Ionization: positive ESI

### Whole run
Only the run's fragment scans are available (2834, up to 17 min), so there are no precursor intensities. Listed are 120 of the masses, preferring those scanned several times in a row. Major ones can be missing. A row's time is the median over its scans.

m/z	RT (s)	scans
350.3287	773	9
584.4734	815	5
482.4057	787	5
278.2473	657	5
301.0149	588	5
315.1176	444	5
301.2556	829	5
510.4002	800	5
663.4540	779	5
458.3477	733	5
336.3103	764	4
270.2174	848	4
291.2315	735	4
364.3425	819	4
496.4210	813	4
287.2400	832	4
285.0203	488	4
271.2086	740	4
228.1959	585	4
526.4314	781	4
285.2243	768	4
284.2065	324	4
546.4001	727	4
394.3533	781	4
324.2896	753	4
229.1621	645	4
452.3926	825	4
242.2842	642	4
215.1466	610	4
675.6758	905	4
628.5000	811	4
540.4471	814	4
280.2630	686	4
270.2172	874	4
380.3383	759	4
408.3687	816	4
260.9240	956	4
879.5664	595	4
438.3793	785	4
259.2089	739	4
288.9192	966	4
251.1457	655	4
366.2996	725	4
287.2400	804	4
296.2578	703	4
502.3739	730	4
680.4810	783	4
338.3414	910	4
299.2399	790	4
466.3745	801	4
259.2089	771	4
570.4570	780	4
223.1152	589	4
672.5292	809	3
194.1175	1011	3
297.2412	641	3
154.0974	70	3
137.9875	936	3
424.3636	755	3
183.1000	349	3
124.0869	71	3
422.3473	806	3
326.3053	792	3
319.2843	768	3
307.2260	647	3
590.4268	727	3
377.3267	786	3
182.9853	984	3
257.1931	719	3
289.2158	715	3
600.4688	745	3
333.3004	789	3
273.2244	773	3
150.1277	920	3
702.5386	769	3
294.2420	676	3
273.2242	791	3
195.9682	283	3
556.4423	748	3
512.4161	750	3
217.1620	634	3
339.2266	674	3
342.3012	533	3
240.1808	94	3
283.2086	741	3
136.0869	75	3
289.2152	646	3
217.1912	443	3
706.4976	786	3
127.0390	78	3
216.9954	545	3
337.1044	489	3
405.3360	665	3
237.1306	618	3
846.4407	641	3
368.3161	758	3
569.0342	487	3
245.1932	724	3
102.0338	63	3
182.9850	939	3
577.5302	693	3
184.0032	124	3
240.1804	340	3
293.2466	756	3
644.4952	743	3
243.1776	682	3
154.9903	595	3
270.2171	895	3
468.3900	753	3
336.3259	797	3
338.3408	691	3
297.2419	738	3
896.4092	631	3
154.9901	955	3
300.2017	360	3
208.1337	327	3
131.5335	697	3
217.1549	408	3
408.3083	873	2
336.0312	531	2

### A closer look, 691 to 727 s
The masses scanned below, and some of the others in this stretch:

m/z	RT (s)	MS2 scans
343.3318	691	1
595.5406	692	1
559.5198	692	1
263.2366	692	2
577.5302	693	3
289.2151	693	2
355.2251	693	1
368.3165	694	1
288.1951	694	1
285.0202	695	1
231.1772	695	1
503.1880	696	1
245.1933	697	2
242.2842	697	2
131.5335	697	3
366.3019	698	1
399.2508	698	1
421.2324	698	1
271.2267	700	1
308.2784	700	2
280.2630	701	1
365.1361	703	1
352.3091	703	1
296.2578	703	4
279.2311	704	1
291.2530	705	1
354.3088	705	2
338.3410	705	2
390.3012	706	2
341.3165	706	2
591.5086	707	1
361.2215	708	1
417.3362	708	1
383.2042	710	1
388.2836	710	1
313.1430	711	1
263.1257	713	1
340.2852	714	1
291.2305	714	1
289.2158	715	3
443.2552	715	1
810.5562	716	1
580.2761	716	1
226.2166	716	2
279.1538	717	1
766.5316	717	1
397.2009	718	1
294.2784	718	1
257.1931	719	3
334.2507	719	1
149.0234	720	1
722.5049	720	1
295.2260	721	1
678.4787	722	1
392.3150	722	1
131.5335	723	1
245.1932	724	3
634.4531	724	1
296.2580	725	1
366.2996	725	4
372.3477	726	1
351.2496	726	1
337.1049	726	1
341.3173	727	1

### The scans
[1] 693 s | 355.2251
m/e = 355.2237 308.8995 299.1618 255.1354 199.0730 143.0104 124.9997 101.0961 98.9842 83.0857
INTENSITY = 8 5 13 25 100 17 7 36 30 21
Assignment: C16H36O6P+; most likely C16H35O6P as [M+H]+. No structure assigned. Class: Organic phosphoric acids and derivatives.
Peak formulas, by exact mass: 83.0857: C6H11+ | 98.9842: H4O4P+ | 101.0961: C6H13O+ | 124.9997: C2H6O4P+ | 143.0104: C2H8O5P+ | 199.0730: C6H16O5P+ | 255.1354: C10H24O5P+ | 299.1618: C12H28O6P+ (C4H8 lost) | 355.2237: precursor
Structure candidates for C16H35O6P [M+H]+, most likely first: CCCCOCCOP(=O)(OCCCC)OCCOCCCC (in silico), p=0.22 | not listed, p=0.78

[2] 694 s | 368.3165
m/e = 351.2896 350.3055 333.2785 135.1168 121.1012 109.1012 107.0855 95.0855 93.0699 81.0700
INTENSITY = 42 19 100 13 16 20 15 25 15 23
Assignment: C22H42NO3+; most likely C22H38O3 as [M+NH4]+. No structure assigned.
Peak formulas, by exact mass: 81.0700: C6H9+ | 93.0699: C7H9+ | 95.0855: C7H11+ | 107.0855: C8H11+ | 109.1012: C8H13+ | 121.1012: C9H13+ | 135.1168: C10H15+ | 333.2785: C22H37O2+ (H2O + NH3 lost) | 350.3055: C22H40NO2+ (H2O lost) | 351.2896: C22H39O3+ (NH3 lost)
Structure candidates for C22H38O3 [M+NH4]+, most likely first: 3,4-Dimethyl-5-pentyl-2-furanundecanoic acid, CCCCCc1oc(CCCCCCCCCCC(=O)O)c(C)c1C, p=0.11 | 11-(5-hexyl-4-methylfuran-2-yl)undecanoic acid, CCCCCCc1oc(CCCCCCCCCCC(=O)O)cc1C, p=0.03 | not listed, p=0.86

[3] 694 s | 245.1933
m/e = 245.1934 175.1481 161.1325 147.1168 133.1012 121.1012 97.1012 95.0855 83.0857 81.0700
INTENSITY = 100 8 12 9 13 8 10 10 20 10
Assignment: C14H29OS+; most likely C14H28OS as [M+H]+. No structure assigned. This scan alone may not settle the call.
Peak formulas, by exact mass: 81.0700: C6H9+ | 83.0857: C6H11+ | 95.0855: C7H11+ | 97.1012: C7H13+ | 121.1012: C9H13+ | 245.1934: precursor

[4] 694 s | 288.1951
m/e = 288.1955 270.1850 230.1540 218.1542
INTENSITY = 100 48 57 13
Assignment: The ion is C18H26NO2+.
Peak formulas, by exact mass: 218.1542: C14H20NO+ (C4H6O lost) | 230.1540: C15H20NO+ (C3H6O lost) | 270.1850: C18H24NO+ (H2O lost) | 288.1955: precursor

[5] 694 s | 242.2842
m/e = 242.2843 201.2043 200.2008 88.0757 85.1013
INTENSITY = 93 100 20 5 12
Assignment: The ion is C16H36N+. Much of the strong signal is not assigned to this ion.

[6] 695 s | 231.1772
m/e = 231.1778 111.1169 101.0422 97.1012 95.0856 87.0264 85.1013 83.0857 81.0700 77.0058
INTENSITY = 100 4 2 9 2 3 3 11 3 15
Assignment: C13H27OS+; most likely C13H26OS as [M+H]+. No structure assigned.
Peak formulas, by exact mass: 77.0058: C2H5OS+ | 81.0700: C6H9+ | 83.0857: C6H11+ | 85.1013: C6H13+ | 87.0264: C4H7S+ | 95.0856: C7H11+ | 97.1012: C7H13+ | 101.0422: C5H9S+ | 111.1169: C8H15+ | 231.1778: precursor

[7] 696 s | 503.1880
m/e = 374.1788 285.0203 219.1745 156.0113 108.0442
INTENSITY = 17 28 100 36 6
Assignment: Ion formula probably C25H32ClN4O3S+. Class: Benzene and substituted derivatives.
Peak formulas, by exact mass: 108.0442: C6H6NO+ | 156.0113: C6H6NO2S+ | 219.1745: C15H23O+ | 285.0203: C10H10ClN4O2S+ | 374.1788: C21H28NO3S+
Structure candidates for C25H31ClN4O3S [M+H]+, most likely first: CC(C)(C)c1cc(CNc2ccc(S(=O)(=O)Nc3ccc(Cl)nn3)cc2)cc(C(C)(C)C)c1O (in silico), p=0.14 | not listed, p=0.86

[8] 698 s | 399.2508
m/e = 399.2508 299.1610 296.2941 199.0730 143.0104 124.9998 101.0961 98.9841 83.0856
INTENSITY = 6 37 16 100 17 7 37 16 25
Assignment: [M+H]+, C18H39O7P, CCCCOCCOP(=O)(OCCOCCCC)OCCOCCCC, Tri(butoxyethyl)phosphate [level 2]. Class: Organic phosphoric acids and derivatives.
Peak formulas, by exact mass: 83.0856: C6H11+ | 98.9841: H4O4P+ | 101.0961: C6H13O+ from *CCOCCCC | 124.9998: C2H6O4P+ | 143.0104: C2H8O5P+ | 199.0730: C6H16O5P+ | 299.1610: C12H28O6P+ from *OP(=O)(OCCOCCCC)OCCOCCCC | 399.2508: precursor

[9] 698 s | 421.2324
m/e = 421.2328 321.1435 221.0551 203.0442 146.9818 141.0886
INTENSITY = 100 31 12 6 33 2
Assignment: Elutes with scan 8, and the two masses fit one molecule, C18H39O7P, as [M+H]+ there and [M+Na]+ here. So this ion is probably C18H39NaO7P+.
Peak formulas, by exact mass: 141.0886: C6H14NaO2+ | 146.9818: C2H5NaO4P+ | 203.0442: C6H13NaO4P+ | 221.0551: C6H15NaO5P+ | 321.1435: C12H27NaO6P+ | 421.2328: precursor
Structure candidates for C18H39O7P [M+Na]+, most likely first: Tri(butoxyethyl)phosphate, CCCCOCCOP(=O)(OCCOCCCC)OCCOCCCC, p=0.17 | not listed, p=0.83

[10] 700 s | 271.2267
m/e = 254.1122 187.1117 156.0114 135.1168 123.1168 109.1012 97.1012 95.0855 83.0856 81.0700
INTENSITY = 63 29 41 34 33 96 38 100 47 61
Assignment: C16H31O3+; most likely C16H30O3 as [M+H]+. No structure assigned.
Peak formulas, by exact mass: 81.0700: C6H9+ | 83.0856: C6H11+ | 95.0855: C7H11+ | 97.1012: C7H13+ | 109.1012: C8H13+ | 123.1168: C9H15+ | 135.1168: C10H15+

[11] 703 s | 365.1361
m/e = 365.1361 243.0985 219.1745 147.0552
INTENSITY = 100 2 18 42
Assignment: The ion is C20H22NaO5+. This ion alone may not settle the call.

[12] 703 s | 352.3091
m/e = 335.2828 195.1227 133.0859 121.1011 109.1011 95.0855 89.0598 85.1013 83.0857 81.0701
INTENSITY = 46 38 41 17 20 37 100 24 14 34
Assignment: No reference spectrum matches. Formula: undetermined. Losses from the precursor: NH3 to 335.2828. Small ions: 121.1011 C9H13+, 109.1011 C8H13+, 95.0855 C7H11+, 89.0598 C4H9O2+, 85.1013 C6H13+, 83.0857 C6H11+, 81.0701 C6H9+.

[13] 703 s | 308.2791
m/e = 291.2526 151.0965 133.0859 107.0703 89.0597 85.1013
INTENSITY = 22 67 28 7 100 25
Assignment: [M+NH4]+ of C16H34O4; a weak lead is 2-[2-(2-decoxyethoxy)ethoxy]ethanol, CCCCCCCCCCOCCOCCOCCO or something close to it. Class: Organooxygen compounds.
Peak formulas, by exact mass: 85.1013: C6H13+ | 107.0703: C4H11O3+ | 151.0965: C6H15O4+ | 291.2526: C16H35O4+ (NH3 lost)

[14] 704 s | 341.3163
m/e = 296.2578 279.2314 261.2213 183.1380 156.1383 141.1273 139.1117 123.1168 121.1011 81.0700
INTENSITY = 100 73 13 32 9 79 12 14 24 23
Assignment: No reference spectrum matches. Ranked ion formulas (unconfirmed): C20H41N2O2+ 0.30. Losses from the precursor: C2H7N to 296.2578. Small ions: 123.1168 C9H15+, 121.1011 C9H13+, 81.0700 C6H9+.

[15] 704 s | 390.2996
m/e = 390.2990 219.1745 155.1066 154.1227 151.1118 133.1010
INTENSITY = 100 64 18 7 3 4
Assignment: C24H40NO3+; most likely C24H39NO3 as [M+H]+. No structure assigned. Class: Benzene and substituted derivatives.
Peak formulas, by exact mass: 133.1010: C10H13+ | 151.1118: C10H15O+ | 154.1227: C9H16NO+ | 155.1066: C9H15O2+ | 219.1745: C15H23O+ | 390.2990: precursor

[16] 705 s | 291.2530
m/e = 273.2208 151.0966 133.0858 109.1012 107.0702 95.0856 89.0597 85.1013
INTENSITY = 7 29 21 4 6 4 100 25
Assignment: Appears at about the same time as scan 13, and the two masses fit one molecule, C16H34O4, as [M+NH4]+ there and [M+H]+ here. That would make the ion C16H35O4+.
Peak formulas, by exact mass: 85.1013: C6H13+ | 95.0856: C7H11+ | 107.0702: C4H11O3+ | 109.1012: C8H13+ | 151.0966: C6H15O4+

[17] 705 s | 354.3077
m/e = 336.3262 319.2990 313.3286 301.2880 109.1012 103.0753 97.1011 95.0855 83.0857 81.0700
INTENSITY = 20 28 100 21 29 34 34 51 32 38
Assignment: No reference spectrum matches. Formula: undetermined. Small ions: 109.1012 C8H13+, 97.1011 C7H13+, 95.0855 C7H11+, 83.0857 C6H11+, 81.0700 C6H9+.

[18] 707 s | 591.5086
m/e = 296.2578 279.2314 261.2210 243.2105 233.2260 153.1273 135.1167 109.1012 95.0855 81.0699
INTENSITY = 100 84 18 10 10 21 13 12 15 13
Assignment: Ion formula probably C36H67N2O4+.
Peak formulas, by exact mass: 81.0699: C6H9+ | 95.0855: C7H11+ | 109.1012: C8H13+ | 135.1167: C10H15+ | 153.1273: C10H17O+ | 233.2260: C17H29+ | 243.2105: C18H27+ | 261.2210: C18H29O+ | 279.2314: C18H31O2+ | 296.2578: C18H34NO2+

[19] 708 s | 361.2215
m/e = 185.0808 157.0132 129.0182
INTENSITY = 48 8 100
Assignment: C18H32O7, seen as [M+H]+. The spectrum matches Tributyl citrate, CCCCOC(=O)CC(O)(CC(=O)OCCCC)C(=O)OCCCC (MSI level 2). A positional isomer or stereoisomer could give the same spectrum. Compound class: Carboxylic acids and derivatives.
Peak formulas, by exact mass: 129.0182: C5H5O4+ | 157.0132: C6H5O5+ | 185.0808: C9H13O4+

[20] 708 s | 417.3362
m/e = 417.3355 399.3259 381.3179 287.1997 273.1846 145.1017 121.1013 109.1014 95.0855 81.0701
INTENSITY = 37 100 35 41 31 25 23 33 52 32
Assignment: The ion is C27H45O3+. Class: Steroids and steroid derivatives.
Peak formulas, by exact mass: 81.0701: C6H9+ | 95.0855: C7H11+ | 109.1014: C8H13+ | 121.1013: C9H13+ | 145.1017: C11H13+ | 273.1846: C18H25O2+ | 287.1997: C19H27O2+ | 399.3259: C27H43O2+ (H2O lost) | 417.3355: precursor
Structure candidates for C27H44O3 [M+H]+, most likely first: CC(C)CCCC(C)C1CCC2C3=CC(=O)C4CC(O)C(O)CC4(C)C3CCC21C, p=0.19 | CC(C)CCCC(C)C1CCC2C3C(=O)C=C4CC(O)C(O)CC4(C)C3CCC12C, p=0.09 | Calcitriol, C=C1C(=CC=C2CCCC3(C)C2CCC3C(C)CCCC(C)(C)O)CC(O)CC1O, p=0.06 | CC(C)CCCC(C)C1CCC2C3C(=O)C(=O)C4CC(O)CCC4(C)C3CCC12C, p=0.05 | not listed, p=0.61

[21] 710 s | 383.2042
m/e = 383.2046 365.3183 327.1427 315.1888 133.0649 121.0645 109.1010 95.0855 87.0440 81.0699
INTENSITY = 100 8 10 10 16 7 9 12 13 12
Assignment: Elutes with scan 19, and together they fit one molecule, C18H32O7, as [M+H]+ there and [M+Na]+ here. Tributyl citrate, CCCCOC(=O)CC(O)(CC(=O)OCCCC)C(=O)OCCCC or a close isomer (C18H32O7, [M+Na]+). Class: Carboxylic acids and derivatives. This ion alone may not settle the call.
Peak formulas, by exact mass: 81.0699: C6H9+ | 87.0440: C4H7O2+ | 95.0855: C7H11+ | 109.1010: C8H13+ | 121.0645: C8H9O+ | 133.0649: C9H9O+ | 327.1427: C14H24NaO7+ (C4H8 lost) | 383.2046: precursor

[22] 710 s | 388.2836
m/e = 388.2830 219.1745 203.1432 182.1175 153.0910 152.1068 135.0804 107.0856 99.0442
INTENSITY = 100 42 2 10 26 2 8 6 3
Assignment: Ion formula probably C22H39NNaO3+. This ion alone may not settle the call.
Peak formulas, by exact mass: 99.0442: C5H7O2+ | 107.0856: C8H11+ | 135.0804: C9H11O+ | 152.1068: C9H14NO+ | 153.0910: C9H13O2+ | 182.1175: C10H16NO2+ | 203.1432: C14H19O+ | 219.1745: C15H23O+ | 388.2830: precursor

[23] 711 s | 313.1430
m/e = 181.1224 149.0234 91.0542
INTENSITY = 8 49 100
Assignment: Benzyl butyl phthalate, CCCCOC(=O)c1ccccc1C(=O)OCc1ccccc1 or a close isomer (C19H20O4, [M+H]+). Class: Benzene and substituted derivatives.
Peak formulas, by exact mass: 91.0542: C7H7+ | 149.0234: C8H5O3+ | 181.1224: C11H17O2+

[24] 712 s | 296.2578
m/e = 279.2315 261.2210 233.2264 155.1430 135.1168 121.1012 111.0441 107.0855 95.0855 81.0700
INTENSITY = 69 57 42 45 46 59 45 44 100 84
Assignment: The ion is C18H34NO2+.
Peak formulas, by exact mass: 81.0700: C6H9+ | 95.0855: C7H11+ | 107.0855: C8H11+ | 111.0441: C6H7O2+ | 121.1012: C9H13+ | 135.1168: C10H15+ | 155.1430: C10H19O+ | 233.2264: C17H29+ (CH5NO2 lost) | 261.2210: C18H29O+ (H2O + NH3 lost) | 279.2315: C18H31O2+ (NH3 lost)

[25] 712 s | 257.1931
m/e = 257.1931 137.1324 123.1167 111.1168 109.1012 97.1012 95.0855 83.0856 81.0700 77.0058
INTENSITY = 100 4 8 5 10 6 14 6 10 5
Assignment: C15H29OS+; most likely C15H28OS as [M+H]+. No structure assigned.
Peak formulas, by exact mass: 77.0058: C2H5OS+ | 81.0700: C6H9+ | 83.0856: C6H11+ | 95.0855: C7H11+ | 97.1012: C7H13+ | 109.1012: C8H13+ | 111.1168: C8H15+ | 123.1167: C9H15+ | 137.1324: C10H17+ | 257.1931: precursor

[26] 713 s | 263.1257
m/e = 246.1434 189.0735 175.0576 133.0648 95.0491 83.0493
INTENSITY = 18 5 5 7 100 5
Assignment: The ion is C15H19O4+.
Peak formulas, by exact mass: 83.0493: C5H7O+ | 95.0491: C6H7O+ | 133.0648: C9H9O+

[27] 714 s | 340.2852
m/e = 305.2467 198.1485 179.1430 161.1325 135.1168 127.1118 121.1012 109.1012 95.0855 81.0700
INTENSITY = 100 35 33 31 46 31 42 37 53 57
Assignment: The ion is C20H38NO3+.
Peak formulas, by exact mass: 81.0700: C6H9+ | 95.0855: C7H11+ | 109.1012: C8H13+ | 121.1012: C9H13+ | 127.1118: C8H15O+ | 135.1168: C10H15+ | 161.1325: C12H17+ | 179.1430: C12H19O+ | 198.1485: C11H20NO2+ | 305.2467: C20H33O2+ (H2O + NH3 lost)

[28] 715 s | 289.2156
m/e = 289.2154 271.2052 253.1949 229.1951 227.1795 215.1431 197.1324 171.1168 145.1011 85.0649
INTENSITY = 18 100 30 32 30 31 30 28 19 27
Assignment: The ion is C19H29O2+.
Peak formulas, by exact mass: 85.0649: C5H9O+ | 145.1011: C11H13+ | 171.1168: C13H15+ | 215.1431: C15H19O+ (C4H10O lost) | 227.1795: C17H23+ (C2H6O2 lost) | 229.1951: C17H25+ (C2H4O2 lost) | 253.1949: C19H25+ (2 H2O lost) | 271.2052: C19H27O+ (H2O lost) | 289.2154: precursor

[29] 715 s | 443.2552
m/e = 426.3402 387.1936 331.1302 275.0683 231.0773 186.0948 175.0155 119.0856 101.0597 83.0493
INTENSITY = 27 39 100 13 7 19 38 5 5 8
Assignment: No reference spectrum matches. Formula: undetermined. Losses from the precursor: C4H8 to 387.1936. Small ions: 119.0856 C9H11+.

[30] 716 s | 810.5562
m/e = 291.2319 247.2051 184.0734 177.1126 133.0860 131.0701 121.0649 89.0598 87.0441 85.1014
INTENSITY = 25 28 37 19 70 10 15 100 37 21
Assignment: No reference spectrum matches. Formula: undetermined. Small ions: 89.0598 C4H9O2+, 87.0441 C4H7O2+, 85.1014 C6H13+.

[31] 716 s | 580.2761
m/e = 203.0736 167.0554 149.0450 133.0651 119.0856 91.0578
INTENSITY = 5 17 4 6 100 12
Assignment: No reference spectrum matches. Ranked ion formulas (unconfirmed): C24H47NNaO11S+ 0.25. Small ions: 119.0856 C9H11+.

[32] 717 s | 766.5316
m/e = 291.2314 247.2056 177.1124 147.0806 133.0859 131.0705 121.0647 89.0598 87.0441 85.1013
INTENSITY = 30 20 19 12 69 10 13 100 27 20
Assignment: [M+NH4]+ of C39H72O13; a weak lead is CCCCCCCCCc1ccc(OCCOCCOCCOCCOCCOCCOCCOCCOCCOCCOCCOCCO)cc1 or something close to it.
Peak formulas, by exact mass: 85.1013: C6H13+ | 87.0441: C4H7O2+ | 89.0598: C4H9O2+ | 121.0647: C8H9O+ | 131.0705: C6H11O3+ | 133.0859: C6H13O3+ | 147.0806: C10H11O+ | 177.1124: C8H17O4+ | 247.2056: C17H27O+ | 291.2314: C19H31O2+
Structure candidates for C39H72O13 [M+NH4]+, most likely first: CCCCCCCCCc1ccc(OCCOCCOCCOCCOCCOCCOCCOCCOCCOCCOCCOCCO)cc1, p=0.33 | CCCCCCC(C)(C)c1ccc(OCCOCCOCCOCCOCCOCCOCCOCCOCCOCCOCCOCCO)cc1, p=0.04 | not listed, p=0.63

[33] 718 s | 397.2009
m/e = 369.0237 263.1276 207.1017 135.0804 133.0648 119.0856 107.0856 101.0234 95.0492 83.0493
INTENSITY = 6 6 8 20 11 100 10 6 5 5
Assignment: C24H29O5+; most likely C24H28O5 as [M+H]+. No structure assigned.
Peak formulas, by exact mass: 83.0493: C5H7O+ | 95.0492: C6H7O+ | 101.0234: C4H5O3+ | 107.0856: C8H11+ | 119.0856: C9H11+ | 133.0648: C9H9O+ | 135.0804: C9H11O+ | 207.1017: C12H15O3+ | 263.1276: C15H19O4+

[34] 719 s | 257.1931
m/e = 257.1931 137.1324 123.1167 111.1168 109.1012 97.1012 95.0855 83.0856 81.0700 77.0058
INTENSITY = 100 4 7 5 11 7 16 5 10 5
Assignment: C15H29OS+; most likely C15H28OS as [M+H]+. No structure assigned.
Peak formulas, by exact mass: 77.0058: C2H5OS+ | 81.0700: C6H9+ | 83.0856: C6H11+ | 95.0855: C7H11+ | 97.1012: C7H13+ | 109.1012: C8H13+ | 111.1168: C8H15+ | 123.1167: C9H15+ | 137.1324: C10H17+ | 257.1931: precursor

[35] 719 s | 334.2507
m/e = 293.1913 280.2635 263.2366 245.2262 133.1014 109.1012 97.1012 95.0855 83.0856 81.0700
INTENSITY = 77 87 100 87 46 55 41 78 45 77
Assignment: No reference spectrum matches. Formula: undetermined. Small ions: 133.1014 C10H13+, 109.1012 C8H13+, 97.1012 C7H13+, 95.0855 C7H11+, 83.0856 C6H11+, 81.0700 C6H9+.

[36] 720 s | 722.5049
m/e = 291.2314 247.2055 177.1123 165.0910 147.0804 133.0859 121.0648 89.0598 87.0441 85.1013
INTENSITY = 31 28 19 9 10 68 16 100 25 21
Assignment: [M+NH4]+ of C37H68O12; a weak lead is CCCCCCCCCc1ccc(OCCOCCOCCOCCOCCOCCOCCOCCOCCOCCOCCO)cc1 or something close to it. Class: Phenol ethers.
Peak formulas, by exact mass: 85.1013: C6H13+ | 87.0441: C4H7O2+ | 89.0598: C4H9O2+ | 121.0648: C8H9O+ | 133.0859: C6H13O3+ | 147.0804: C10H11O+ | 165.0910: C10H13O2+ | 177.1123: C8H17O4+ | 247.2055: C17H27O+ | 291.2314: C19H31O2+
Structure candidates for C37H68O12 [M+NH4]+, most likely first: CCCCCCCCCc1ccc(OCCOCCOCCOCCOCCOCCOCCOCCOCCOCCOCCO)cc1, p=0.37 | CCCCCCC(C)(C)c1ccc(OCCOCCOCCOCCOCCOCCOCCOCCOCCOCCOCCO)cc1, p=0.11 | CCC(C)CCC(CC)c1ccc(OCCOCCOCCOCCOCCOCCOCCOCCOCCOCCOCCO)cc1, p=0.06 | not listed, p=0.46

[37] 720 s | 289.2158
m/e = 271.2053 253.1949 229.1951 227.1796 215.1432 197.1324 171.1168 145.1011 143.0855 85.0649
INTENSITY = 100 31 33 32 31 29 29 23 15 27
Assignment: The ion is C19H29O2+.
Peak formulas, by exact mass: 85.0649: C5H9O+ | 143.0855: C11H11+ | 145.1011: C11H13+ | 171.1168: C13H15+ | 215.1432: C15H19O+ (C4H10O lost) | 227.1796: C17H23+ (C2H6O2 lost) | 229.1951: C17H25+ (C2H4O2 lost) | 253.1949: C19H25+ (2 H2O lost) | 271.2053: C19H27O+ (H2O lost)

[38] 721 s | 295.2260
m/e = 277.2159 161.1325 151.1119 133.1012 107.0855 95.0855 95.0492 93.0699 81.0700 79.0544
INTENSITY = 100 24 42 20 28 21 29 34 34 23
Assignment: C18H31O3+; most likely C18H30O3 as [M+H]+. No structure assigned. Class: Fatty Acyls.
Peak formulas, by exact mass: 79.0544: C6H7+ | 81.0700: C6H9+ | 93.0699: C7H9+ | 95.0492: C6H7O+ | 95.0855: C7H11+ | 107.0855: C8H11+ | 133.1012: C10H13+ | 151.1119: C10H15O+ | 161.1325: C12H17+ | 277.2159: C18H29O2+ (H2O lost)

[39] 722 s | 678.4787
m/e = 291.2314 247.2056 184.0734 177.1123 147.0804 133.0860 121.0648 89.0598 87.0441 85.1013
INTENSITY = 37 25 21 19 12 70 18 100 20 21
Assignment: [M+NH4]+ of C35H64O11; a weak lead is CCCCCCCCCc1ccc(OCCOCCOCCOCCOCCOCCOCCOCCOCCOCCO)cc1 or something close to it. Class: Phenol ethers.
Peak formulas, by exact mass: 85.1013: C6H13+ | 87.0441: C4H7O2+ | 89.0598: C4H9O2+ | 121.0648: C8H9O+ | 133.0860: C6H13O3+ | 147.0804: C10H11O+ | 177.1123: C8H17O4+ | 247.2056: C17H27O+ | 291.2314: C19H31O2+
Structure candidates for C35H64O11 [M+NH4]+, most likely first: CCCCCCCCCc1ccc(OCCOCCOCCOCCOCCOCCOCCOCCOCCOCCO)cc1, p=0.18 | CCCCCCC(C)(C)c1ccc(OCCOCCOCCOCCOCCOCCOCCOCCOCCOCCO)cc1, p=0.14 | CC(C)CC(C)CC(C)c1ccc(OCCOCCOCCOCCOCCOCCOCCOCCOCCOCCO)cc1, p=0.06 | not listed, p=0.62

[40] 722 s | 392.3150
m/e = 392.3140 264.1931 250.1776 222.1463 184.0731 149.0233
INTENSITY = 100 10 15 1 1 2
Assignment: Ion formula probably C22H43NNaO3+.
Peak formulas, by exact mass: 222.1463: C11H21NNaO2+ | 250.1776: C13H25NNaO2+ | 264.1931: C14H27NNaO2+ | 392.3140: precursor

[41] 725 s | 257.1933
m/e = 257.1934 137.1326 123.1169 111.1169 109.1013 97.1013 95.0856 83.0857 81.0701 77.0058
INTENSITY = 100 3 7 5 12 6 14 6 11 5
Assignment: C15H29OS+; most likely C15H28OS as [M+H]+. No structure assigned.
Peak formulas, by exact mass: 77.0058: C2H5OS+ | 81.0701: C6H9+ | 83.0857: C6H11+ | 95.0856: C7H11+ | 97.1013: C7H13+ | 109.1013: C8H13+ | 111.1169: C8H15+ | 123.1169: C9H15+ | 137.1326: C10H17+ | 257.1934: precursor

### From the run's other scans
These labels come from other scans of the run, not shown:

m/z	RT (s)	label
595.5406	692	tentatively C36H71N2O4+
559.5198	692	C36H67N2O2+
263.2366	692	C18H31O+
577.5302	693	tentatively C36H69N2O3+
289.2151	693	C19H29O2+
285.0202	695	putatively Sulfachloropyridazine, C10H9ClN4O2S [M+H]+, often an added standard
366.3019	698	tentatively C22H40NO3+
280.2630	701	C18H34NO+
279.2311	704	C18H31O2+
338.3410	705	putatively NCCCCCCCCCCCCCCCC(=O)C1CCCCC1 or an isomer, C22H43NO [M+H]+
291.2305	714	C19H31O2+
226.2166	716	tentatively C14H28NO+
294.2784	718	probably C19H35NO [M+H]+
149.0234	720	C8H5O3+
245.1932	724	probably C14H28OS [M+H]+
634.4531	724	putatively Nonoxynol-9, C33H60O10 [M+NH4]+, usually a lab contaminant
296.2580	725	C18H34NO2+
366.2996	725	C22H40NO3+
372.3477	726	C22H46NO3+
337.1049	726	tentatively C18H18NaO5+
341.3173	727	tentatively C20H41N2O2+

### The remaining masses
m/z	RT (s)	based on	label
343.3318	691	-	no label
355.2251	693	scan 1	probably C16H35O6P [M+H]+
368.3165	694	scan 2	probably C22H38O3 [M+NH4]+
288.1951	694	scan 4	C18H26NO2+
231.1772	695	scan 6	probably C13H26OS [M+H]+
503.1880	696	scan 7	tentatively C25H32ClN4O3S+
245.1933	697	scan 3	probably C14H28OS [M+H]+
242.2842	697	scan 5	probably C16H36N+ (the spectrum may be mixed)
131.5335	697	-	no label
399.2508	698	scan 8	putatively Tri(butoxyethyl)phosphate, C18H39O7P [M+H]+, usually a lab contaminant
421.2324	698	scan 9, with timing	probably [M+Na]+ of the molecule that gives 399.2508 (putatively Tri(butoxyethyl)phosphate), usually a lab contaminant
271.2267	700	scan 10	probably C16H30O3 [M+H]+
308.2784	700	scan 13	tentatively 2-[2-(2-decoxyethoxy)ethoxy]ethanol or an isomer, C16H34O4 [M+NH4]+, usually a lab contaminant
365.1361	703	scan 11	probably C20H22NaO5+
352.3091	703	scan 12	no label
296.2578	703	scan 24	C18H34NO2+
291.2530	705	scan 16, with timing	probably [M+H]+ of the molecule that gives 308.2784 (tentatively 2-[2-(2-decoxyethoxy)ethoxy]ethanol or an isomer), usually a lab contaminant
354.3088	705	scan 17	no label
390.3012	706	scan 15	probably C24H39NO3 [M+H]+
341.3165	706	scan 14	no label
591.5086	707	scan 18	tentatively C36H67N2O4+
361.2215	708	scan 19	putatively Tributyl citrate, C18H32O7 [M+H]+, usually a lab contaminant
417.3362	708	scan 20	C27H45O3+
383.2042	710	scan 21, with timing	probably [M+Na]+ of the molecule that gives 361.2215 (putatively Tributyl citrate), usually a lab contaminant
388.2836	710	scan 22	tentatively C22H39NNaO3+
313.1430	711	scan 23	Benzyl butyl phthalate or an isomer, C19H20O4 [M+H]+, usually a lab contaminant
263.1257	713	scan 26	C15H19O4+
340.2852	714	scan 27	C20H38NO3+
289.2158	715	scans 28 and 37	C19H29O2+
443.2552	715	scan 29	no label
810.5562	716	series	likely a PEG-type polymer or detergent, in a series 44.026 Da apart in neutral mass
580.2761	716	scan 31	no label
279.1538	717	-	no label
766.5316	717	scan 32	tentatively CCCCCCCCCc1ccc(OCCOCCOCCOCCOCCOCCOCCOCCOCCOCCOCCOCCO)cc1 or an isomer, C39H72O13 [M+NH4]+, usually a lab contaminant
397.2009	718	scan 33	probably C24H28O5 [M+H]+
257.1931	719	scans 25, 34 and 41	probably C15H28OS [M+H]+
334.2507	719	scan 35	no label
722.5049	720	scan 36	tentatively CCCCCCCCCc1ccc(OCCOCCOCCOCCOCCOCCOCCOCCOCCOCCOCCO)cc1 or an isomer, C37H68O12 [M+NH4]+, usually a lab contaminant
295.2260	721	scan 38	probably C18H30O3 [M+H]+
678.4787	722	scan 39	tentatively CCCCCCCCCc1ccc(OCCOCCOCCOCCOCCOCCOCCOCCOCCOCCO)cc1 or an isomer, C35H64O11 [M+NH4]+, usually a lab contaminant
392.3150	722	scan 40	tentatively C22H43NNaO3+
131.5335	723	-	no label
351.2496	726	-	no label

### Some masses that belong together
- At 698 s, 2 masses probably come from one molecule, putatively Tri(butoxyethyl)phosphate (C18H39O7P), usually a lab contaminant: 399.2508 [M+H]+ and 421.2324 [M+Na]+.
- At 700 s, 2 masses probably come from one molecule, tentatively 2-[2-(2-decoxyethoxy)ethoxy]ethanol or an isomer (C16H34O4), usually a lab contaminant: 308.2784 [M+NH4]+ and 291.2530 [M+H]+.
- At 708 s, 2 masses probably come from one molecule, putatively Tributyl citrate (C18H32O7), usually a lab contaminant: 361.2215 [M+H]+ and 383.2042 [M+Na]+.